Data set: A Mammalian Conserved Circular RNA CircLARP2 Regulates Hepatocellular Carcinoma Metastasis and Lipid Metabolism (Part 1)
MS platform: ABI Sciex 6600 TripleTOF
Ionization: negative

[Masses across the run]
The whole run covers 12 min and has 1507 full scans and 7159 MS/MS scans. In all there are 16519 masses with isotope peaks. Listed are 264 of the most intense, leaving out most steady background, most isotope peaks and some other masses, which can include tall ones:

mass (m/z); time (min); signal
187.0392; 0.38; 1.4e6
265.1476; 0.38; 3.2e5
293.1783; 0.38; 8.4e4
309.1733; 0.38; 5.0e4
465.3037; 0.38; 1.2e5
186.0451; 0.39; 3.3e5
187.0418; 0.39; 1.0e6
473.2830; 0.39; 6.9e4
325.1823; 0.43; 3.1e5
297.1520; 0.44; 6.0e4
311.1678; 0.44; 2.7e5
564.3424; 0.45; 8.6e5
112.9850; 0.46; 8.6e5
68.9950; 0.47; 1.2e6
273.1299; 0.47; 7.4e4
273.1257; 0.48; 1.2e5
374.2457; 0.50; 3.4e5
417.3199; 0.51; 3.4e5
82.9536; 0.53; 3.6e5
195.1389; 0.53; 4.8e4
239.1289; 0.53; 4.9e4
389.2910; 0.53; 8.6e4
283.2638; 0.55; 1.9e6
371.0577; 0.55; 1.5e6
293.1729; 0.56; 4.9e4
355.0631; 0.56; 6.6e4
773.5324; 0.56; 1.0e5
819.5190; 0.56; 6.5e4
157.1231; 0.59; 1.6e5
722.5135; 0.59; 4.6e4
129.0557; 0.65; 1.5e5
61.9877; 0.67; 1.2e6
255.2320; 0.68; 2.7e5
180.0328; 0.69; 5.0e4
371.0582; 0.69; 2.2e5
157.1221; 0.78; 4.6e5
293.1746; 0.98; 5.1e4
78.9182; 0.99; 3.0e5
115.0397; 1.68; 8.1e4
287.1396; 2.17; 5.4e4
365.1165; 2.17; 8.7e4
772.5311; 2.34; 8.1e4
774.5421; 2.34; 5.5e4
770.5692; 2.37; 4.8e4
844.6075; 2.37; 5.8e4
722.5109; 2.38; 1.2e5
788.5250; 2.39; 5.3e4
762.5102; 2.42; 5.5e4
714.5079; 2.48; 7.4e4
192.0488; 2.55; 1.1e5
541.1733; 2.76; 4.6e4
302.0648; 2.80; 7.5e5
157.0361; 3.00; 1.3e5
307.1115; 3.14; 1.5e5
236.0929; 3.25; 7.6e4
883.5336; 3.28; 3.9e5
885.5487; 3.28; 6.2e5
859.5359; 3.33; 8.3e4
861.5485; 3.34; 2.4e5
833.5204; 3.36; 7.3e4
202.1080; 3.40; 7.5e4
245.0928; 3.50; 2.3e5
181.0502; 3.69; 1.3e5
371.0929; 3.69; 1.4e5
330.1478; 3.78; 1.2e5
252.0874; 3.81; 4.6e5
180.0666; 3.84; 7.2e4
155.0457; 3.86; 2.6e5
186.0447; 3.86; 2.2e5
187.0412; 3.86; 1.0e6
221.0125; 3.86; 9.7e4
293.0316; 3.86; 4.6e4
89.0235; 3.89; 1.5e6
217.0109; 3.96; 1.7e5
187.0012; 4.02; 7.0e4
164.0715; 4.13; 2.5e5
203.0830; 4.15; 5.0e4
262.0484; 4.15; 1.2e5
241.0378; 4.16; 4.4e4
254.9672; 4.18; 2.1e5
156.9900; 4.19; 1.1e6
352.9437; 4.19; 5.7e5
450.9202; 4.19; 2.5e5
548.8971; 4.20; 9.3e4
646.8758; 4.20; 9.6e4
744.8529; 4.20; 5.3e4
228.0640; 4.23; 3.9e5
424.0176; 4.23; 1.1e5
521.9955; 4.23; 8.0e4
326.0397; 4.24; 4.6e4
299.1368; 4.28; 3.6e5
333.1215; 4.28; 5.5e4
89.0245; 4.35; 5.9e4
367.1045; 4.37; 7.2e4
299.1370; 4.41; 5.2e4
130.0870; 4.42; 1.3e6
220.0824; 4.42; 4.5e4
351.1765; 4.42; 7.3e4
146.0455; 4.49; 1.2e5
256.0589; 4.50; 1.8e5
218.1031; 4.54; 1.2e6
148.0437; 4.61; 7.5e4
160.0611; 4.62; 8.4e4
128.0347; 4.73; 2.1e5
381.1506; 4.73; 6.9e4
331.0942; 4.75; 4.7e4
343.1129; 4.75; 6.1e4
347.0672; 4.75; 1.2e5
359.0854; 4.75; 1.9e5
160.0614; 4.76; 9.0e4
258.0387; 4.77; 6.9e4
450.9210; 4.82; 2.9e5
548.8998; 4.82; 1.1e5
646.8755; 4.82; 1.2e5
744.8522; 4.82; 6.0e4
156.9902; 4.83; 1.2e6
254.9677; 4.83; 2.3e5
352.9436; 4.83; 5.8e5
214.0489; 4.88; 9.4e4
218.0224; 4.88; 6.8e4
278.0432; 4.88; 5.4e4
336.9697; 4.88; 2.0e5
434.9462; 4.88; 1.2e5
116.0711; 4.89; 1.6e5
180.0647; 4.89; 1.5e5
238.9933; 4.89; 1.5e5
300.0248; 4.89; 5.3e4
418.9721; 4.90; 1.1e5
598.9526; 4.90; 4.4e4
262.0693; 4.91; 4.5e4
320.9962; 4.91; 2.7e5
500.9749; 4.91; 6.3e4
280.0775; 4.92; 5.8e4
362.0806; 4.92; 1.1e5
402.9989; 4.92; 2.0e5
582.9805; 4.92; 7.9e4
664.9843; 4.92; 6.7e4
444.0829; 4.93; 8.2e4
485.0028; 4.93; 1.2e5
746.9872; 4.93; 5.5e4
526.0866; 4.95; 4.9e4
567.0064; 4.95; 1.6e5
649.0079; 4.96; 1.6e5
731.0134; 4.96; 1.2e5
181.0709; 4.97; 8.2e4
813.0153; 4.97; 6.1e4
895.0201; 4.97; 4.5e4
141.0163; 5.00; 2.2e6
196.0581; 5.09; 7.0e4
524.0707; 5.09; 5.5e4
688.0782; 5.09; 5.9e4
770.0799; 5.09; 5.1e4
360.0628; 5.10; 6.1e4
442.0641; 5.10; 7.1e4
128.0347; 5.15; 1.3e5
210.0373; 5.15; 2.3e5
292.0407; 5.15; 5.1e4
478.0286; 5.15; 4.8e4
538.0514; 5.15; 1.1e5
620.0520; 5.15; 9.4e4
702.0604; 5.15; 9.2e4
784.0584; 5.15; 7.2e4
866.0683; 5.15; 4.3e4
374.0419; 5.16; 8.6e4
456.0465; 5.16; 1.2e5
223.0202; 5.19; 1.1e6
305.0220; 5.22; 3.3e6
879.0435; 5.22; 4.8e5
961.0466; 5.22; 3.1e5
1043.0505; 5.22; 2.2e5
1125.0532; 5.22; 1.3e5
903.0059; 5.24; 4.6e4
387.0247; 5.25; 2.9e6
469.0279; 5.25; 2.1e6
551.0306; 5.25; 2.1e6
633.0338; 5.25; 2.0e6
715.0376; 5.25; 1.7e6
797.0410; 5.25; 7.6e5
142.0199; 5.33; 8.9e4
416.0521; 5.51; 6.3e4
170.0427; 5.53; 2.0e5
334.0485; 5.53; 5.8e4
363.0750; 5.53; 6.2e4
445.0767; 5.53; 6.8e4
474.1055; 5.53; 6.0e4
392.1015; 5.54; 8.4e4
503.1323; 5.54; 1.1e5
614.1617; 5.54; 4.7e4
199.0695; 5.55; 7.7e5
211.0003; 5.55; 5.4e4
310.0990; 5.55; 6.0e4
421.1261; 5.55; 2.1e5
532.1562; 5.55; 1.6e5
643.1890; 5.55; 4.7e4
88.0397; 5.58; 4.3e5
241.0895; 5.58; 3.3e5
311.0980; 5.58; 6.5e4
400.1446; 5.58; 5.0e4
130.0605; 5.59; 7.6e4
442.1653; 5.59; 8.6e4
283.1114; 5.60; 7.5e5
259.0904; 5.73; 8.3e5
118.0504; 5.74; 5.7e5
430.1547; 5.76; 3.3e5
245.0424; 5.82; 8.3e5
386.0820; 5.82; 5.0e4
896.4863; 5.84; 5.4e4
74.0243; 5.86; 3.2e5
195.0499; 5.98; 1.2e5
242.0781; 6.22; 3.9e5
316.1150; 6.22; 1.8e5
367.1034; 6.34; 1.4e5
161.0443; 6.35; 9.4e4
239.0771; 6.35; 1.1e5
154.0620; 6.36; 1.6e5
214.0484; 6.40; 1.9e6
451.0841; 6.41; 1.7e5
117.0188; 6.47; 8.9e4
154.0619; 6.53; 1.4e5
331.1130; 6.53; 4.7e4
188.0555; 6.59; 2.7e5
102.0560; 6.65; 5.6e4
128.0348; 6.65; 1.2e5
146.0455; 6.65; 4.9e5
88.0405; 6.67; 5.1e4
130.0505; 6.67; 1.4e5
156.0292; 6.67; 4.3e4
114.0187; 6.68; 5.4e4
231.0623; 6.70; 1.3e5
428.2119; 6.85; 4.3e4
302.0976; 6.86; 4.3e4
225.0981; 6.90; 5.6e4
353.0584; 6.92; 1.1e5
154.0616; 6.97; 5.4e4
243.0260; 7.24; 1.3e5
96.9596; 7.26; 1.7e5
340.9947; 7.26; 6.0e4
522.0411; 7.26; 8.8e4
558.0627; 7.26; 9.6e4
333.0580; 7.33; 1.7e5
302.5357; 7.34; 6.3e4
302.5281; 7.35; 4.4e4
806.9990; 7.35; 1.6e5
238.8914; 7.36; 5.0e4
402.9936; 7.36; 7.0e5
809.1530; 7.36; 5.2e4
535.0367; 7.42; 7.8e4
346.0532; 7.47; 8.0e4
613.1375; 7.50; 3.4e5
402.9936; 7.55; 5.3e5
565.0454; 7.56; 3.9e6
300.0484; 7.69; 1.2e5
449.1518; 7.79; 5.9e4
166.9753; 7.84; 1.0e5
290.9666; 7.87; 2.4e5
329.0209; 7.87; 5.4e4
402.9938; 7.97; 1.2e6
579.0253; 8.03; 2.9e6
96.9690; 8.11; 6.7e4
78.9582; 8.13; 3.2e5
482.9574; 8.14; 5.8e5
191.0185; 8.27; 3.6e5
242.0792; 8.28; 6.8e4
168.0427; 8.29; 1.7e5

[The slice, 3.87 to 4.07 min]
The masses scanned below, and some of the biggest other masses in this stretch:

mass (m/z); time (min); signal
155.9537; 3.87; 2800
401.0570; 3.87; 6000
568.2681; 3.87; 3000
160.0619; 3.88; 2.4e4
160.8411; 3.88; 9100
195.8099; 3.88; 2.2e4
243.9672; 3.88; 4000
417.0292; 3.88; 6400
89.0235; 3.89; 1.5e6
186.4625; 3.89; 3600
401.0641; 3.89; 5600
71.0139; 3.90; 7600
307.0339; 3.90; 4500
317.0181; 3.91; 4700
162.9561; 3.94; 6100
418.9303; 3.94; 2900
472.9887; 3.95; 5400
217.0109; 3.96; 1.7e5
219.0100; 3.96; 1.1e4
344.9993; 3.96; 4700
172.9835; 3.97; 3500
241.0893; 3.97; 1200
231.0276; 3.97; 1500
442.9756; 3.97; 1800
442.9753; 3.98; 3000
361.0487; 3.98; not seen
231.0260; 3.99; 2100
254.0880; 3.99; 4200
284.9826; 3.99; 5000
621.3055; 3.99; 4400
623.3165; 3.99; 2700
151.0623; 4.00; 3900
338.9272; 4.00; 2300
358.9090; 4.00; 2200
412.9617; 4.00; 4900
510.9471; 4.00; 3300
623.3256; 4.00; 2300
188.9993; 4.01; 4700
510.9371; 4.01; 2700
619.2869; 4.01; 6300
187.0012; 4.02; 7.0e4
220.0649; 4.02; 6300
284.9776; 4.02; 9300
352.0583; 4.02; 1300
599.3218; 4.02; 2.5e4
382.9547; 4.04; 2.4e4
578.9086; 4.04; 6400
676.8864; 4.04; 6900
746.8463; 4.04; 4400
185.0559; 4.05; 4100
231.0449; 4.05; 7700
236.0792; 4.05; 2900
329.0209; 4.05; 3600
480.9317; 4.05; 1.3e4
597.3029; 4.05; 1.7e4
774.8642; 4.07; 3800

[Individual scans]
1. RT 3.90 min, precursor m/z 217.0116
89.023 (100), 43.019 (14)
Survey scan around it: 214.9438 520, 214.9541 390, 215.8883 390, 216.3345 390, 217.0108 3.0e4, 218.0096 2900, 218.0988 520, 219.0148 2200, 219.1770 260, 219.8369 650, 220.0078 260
Ion formula probably C4H10O8P-. May be an in-source fragment. Estimated probability 0.68.
Annotated peaks: 89.023 = C3H5O3- | 43.019 = C2H3O-

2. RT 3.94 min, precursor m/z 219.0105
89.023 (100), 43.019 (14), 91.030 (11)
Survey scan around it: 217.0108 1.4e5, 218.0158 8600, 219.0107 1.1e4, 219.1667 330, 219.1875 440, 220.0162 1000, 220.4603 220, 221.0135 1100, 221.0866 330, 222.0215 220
Fragments with one fitting formula: 89.023 C3H5O3-, 43.019 C2H3O-. Often a marker: 89.023 (lactate); isomers are possible. Candidate ion formulas, none certain: C11H7O3S-, score 0.62. If right, neutral C11H8O3S, [M-H]-. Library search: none.

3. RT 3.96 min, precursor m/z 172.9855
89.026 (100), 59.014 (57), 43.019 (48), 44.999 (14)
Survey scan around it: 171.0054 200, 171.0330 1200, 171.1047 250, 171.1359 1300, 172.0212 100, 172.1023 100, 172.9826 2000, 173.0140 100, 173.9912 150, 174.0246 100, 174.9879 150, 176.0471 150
Fragments with one fitting formula: 59.014 C2H3O2-. Formula: undetermined. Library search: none.

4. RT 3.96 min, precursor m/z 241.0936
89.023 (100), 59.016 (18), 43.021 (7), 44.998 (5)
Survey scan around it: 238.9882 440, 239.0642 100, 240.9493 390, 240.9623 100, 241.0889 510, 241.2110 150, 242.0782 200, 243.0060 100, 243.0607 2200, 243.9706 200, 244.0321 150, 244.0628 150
Fragments with one fitting formula: 89.023 C3H5O3-. Often a marker: 89.023 (lactate); isomers are possible. Candidate ion formulas, none certain: C8H17O8-, score 0.35; C9H13N4O4-, score 0.08. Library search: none.

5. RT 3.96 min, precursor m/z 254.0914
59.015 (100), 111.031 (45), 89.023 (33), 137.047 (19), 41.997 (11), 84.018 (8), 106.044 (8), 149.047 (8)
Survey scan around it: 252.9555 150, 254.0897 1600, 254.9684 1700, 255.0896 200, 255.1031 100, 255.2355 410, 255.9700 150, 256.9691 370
Ion formula probably C9H12N5O4-. Estimated probability 0.65.
Annotated peaks: 149.047 = C6H5N4O- | 137.047 = C5H5N4O- | 89.023 = C3H5O3- | 59.015 = C2H3O2- | 41.997 = CNO-

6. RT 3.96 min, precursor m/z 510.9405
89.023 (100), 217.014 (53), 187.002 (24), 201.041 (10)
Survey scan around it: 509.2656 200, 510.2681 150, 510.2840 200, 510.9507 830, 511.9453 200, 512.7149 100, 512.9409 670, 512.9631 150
Fragments with one fitting formula: 89.023 C3H5O3-. Often a marker: 89.023 (lactate); isomers are possible. Candidate ion formulas, none certain: C16H12ClO13S2-, score 0.15. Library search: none.

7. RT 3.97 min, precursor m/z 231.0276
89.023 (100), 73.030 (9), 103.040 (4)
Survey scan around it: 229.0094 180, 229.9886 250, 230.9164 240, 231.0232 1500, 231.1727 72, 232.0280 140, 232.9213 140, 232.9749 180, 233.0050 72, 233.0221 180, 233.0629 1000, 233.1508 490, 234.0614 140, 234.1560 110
Candidate ion formulas, none certain: C5H12O8P-, score 0.55; C12H7O5-, score 0.20; C6H8N4O4P-, score 0.09. If right, neutral C5H13O8P, [M-H]-. If C5H12O8P-: assigned ions: 103.040 C4H7O3-, 89.023 C3H5O3-, 73.030 C3H5O2-. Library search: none.

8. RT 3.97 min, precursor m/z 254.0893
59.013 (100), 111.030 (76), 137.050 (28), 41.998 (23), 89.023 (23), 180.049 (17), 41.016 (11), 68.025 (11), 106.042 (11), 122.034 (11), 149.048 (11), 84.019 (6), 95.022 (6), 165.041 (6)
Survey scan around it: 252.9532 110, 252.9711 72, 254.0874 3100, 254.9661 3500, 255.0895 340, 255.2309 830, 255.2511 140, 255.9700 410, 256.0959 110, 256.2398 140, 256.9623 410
Ion formula probably C9H12N5O4-. Estimated probability 0.65.
Annotated peaks: 165.041 = C6H5N4O2- loss of C3H7NO2 | 122.034 = C5H4N3O- | 89.023 = C3H5O3- | 59.013 = C2H3O2- | 41.998 = CNO-

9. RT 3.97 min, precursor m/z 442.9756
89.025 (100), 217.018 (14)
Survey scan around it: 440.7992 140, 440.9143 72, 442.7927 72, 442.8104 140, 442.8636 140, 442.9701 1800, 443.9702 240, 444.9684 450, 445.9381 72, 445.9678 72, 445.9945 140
Candidate ion formulas, none certain: C18H13Cl2O7S-, score 0.11. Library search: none.

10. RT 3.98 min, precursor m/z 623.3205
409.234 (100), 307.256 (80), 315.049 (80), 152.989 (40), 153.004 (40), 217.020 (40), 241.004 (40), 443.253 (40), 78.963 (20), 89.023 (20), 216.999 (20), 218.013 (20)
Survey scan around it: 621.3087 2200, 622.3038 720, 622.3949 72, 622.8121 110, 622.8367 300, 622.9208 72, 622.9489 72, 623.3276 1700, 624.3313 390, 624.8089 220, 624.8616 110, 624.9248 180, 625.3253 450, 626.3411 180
Tentatively the lipid LPI 20:2 (C29H53O12P, [M-H]-). Estimated probability 0.69.
Annotated peaks: 443.253 = C23H40O6P- | 216.999 = C7H5O8- | 89.023 = C3H5O3-

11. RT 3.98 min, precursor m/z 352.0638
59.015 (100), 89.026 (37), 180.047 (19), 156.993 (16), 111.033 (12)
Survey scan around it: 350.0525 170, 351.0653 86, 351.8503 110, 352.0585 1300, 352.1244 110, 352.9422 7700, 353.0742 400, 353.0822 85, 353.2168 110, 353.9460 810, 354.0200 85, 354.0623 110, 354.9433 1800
Fragments with one fitting formula: 59.015 C2H3O2-. Candidate ion formulas, none certain: C11H18N3O6S2-, score 0.12. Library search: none.

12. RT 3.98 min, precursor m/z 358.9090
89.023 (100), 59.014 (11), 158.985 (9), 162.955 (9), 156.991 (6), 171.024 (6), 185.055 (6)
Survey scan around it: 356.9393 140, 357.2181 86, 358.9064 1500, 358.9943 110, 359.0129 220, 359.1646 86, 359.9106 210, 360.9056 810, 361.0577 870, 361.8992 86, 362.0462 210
Fragments with one fitting formula: 89.023 C3H5O3-, 59.014 C2H3O2-. Often a marker: 89.023 (lactate); isomers are possible. Formula: undetermined. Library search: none.

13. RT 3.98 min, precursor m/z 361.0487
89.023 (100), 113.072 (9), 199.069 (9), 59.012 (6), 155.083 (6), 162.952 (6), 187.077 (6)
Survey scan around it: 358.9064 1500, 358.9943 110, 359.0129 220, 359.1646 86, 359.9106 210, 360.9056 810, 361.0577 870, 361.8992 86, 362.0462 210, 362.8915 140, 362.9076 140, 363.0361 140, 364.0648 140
Fragments with one fitting formula: 113.072 C5H9N2O-, 89.023 C3H5O3-. Often a marker: 89.023 (lactate); isomers are possible. Formula: undetermined. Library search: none.

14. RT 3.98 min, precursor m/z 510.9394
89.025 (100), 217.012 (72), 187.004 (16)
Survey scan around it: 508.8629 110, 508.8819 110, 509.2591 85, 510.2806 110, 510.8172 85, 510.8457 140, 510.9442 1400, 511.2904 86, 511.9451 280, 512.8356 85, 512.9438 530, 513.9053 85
Candidate ion formulas, none certain: C16H12ClO13S2-, score 0.16. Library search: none.

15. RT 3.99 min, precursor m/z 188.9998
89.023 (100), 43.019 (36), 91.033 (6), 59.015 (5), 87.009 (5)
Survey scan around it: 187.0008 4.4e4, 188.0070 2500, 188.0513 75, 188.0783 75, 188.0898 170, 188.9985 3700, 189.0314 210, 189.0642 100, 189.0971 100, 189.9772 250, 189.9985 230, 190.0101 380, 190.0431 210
Fragments with one fitting formula: 89.023 C3H5O3-, 43.019 C2H3O-. Often a marker: 89.023 (lactate); isomers are possible. Candidate ion formulas, none certain: C3H10O5PS-, score 0.27. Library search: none.

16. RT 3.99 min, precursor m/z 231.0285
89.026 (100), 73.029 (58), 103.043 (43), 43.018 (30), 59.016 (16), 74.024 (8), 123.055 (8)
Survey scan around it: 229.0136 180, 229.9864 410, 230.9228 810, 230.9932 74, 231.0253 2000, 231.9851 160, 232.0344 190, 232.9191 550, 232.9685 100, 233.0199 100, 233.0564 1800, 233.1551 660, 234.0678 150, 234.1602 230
Candidate ion formulas, none certain: C6H8N4O4P-, score 0.51; C7H8ClN4O3-, score 0.24. If right, neutral C6H9N4O4P, [M-H]-. If C6H8N4O4P-: assigned ions: 123.055 C6H7N2O-, 43.018 C2H3O-. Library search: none.

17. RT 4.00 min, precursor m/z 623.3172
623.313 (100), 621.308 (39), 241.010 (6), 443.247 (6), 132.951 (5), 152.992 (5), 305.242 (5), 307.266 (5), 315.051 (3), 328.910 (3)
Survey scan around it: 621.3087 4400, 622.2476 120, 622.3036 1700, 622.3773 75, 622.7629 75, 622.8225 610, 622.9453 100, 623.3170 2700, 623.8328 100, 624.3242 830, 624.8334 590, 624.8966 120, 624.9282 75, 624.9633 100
Level 3: LPI 20:2 | C29H53O12P | [M-H]-.
Annotated peaks: 315.051 = C16H11O7- | 241.010 = C6H10O8P-

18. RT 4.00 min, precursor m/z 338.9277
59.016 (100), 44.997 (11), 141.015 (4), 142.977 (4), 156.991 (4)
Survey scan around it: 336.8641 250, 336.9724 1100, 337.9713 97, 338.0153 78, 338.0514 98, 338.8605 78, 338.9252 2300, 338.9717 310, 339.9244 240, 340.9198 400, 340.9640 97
Likely salt cluster ion: C5H10O10PK2-. This scan alone may not settle the call. Estimated probability 0.82.

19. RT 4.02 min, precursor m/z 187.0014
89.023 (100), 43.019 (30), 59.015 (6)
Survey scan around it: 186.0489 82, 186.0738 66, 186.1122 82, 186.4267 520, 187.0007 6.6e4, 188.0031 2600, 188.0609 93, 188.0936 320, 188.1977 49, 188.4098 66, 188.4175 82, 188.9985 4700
The ion is C8H4NaO4-. This ion alone may not settle the call. Some main peaks are unassigned, so the spectrum may be mixed.

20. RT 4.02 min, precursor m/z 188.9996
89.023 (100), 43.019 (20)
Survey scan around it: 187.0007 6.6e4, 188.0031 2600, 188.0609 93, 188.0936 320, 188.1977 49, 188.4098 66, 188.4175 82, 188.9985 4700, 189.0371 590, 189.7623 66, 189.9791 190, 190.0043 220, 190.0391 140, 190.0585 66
Fragments with one fitting formula: 89.023 C3H5O3-, 43.019 C2H3O-. Often a marker: 89.023 (lactate); isomers are possible. Candidate ion formulas, none certain: C3H10O5PS-, score 0.14. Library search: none.

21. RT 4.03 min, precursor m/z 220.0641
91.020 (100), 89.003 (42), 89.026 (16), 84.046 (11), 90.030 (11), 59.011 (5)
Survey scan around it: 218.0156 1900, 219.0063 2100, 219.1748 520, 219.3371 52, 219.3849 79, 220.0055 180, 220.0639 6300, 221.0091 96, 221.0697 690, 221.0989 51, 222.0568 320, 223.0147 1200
Ion C8H14NO4S-, likely [M-H]- of C8H15NO4S; structure open. This scan alone may not settle the call. Estimated probability 0.76.
Annotated peaks: 91.020 = C3H7OS- | 84.046 = C4H6NO-

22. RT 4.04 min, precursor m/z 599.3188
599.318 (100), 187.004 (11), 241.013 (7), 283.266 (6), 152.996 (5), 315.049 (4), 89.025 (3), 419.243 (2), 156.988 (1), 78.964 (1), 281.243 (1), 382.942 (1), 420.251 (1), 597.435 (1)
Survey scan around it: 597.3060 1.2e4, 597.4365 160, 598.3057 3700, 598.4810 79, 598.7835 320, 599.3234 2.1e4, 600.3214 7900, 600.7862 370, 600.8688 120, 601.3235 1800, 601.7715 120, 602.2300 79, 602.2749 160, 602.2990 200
LPI 18:0, C27H53O12P, [M-H]-; lysophosphatidylinositol by its class-specific fragments. The spectrum gives chain length, not branching or attachment site.
Annotated peaks: 599.318 = precursor | 152.996 = C3H6O5P- | 89.025 = C3H5O3-

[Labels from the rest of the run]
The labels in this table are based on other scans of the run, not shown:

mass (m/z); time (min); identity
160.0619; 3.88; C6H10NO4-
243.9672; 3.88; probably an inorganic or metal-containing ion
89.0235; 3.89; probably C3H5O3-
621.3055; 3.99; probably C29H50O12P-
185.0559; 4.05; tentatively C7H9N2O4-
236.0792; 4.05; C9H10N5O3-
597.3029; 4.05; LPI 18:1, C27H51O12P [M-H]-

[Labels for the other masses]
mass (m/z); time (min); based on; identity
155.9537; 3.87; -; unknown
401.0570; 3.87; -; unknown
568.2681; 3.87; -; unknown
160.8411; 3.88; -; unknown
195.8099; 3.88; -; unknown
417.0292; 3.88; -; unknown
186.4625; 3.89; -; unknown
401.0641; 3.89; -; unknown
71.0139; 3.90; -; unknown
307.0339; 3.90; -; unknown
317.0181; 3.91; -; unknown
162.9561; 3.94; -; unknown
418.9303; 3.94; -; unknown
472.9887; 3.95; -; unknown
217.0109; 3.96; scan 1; tentatively C4H10O8P-
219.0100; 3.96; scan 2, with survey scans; probably an isotope peak of 217.0109
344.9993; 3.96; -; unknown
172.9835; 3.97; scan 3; unknown
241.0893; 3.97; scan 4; unknown
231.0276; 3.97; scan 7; unknown
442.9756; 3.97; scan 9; unknown
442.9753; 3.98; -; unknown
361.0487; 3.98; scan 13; unknown
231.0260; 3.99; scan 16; unknown
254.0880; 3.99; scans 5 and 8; tentatively C9H12N5O4-
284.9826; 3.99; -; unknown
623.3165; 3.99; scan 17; LPI 20:2, C29H53O12P [M-H]-
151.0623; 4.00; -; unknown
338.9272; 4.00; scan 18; probably a salt cluster ion
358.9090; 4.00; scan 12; unknown
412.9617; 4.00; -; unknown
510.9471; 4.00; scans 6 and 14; unknown
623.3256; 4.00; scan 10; tentatively LPI 20:2, C29H53O12P [M-H]-
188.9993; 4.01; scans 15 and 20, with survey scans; probably an isotope peak of 187.0012
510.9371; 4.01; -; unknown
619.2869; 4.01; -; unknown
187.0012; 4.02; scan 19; probably C8H4NaO4- (the spectrum may be mixed)
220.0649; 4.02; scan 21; probably C8H15NO4S [M-H]-
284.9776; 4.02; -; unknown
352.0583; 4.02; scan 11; unknown
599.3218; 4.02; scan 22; LPI 18:0, C27H53O12P [M-H]-
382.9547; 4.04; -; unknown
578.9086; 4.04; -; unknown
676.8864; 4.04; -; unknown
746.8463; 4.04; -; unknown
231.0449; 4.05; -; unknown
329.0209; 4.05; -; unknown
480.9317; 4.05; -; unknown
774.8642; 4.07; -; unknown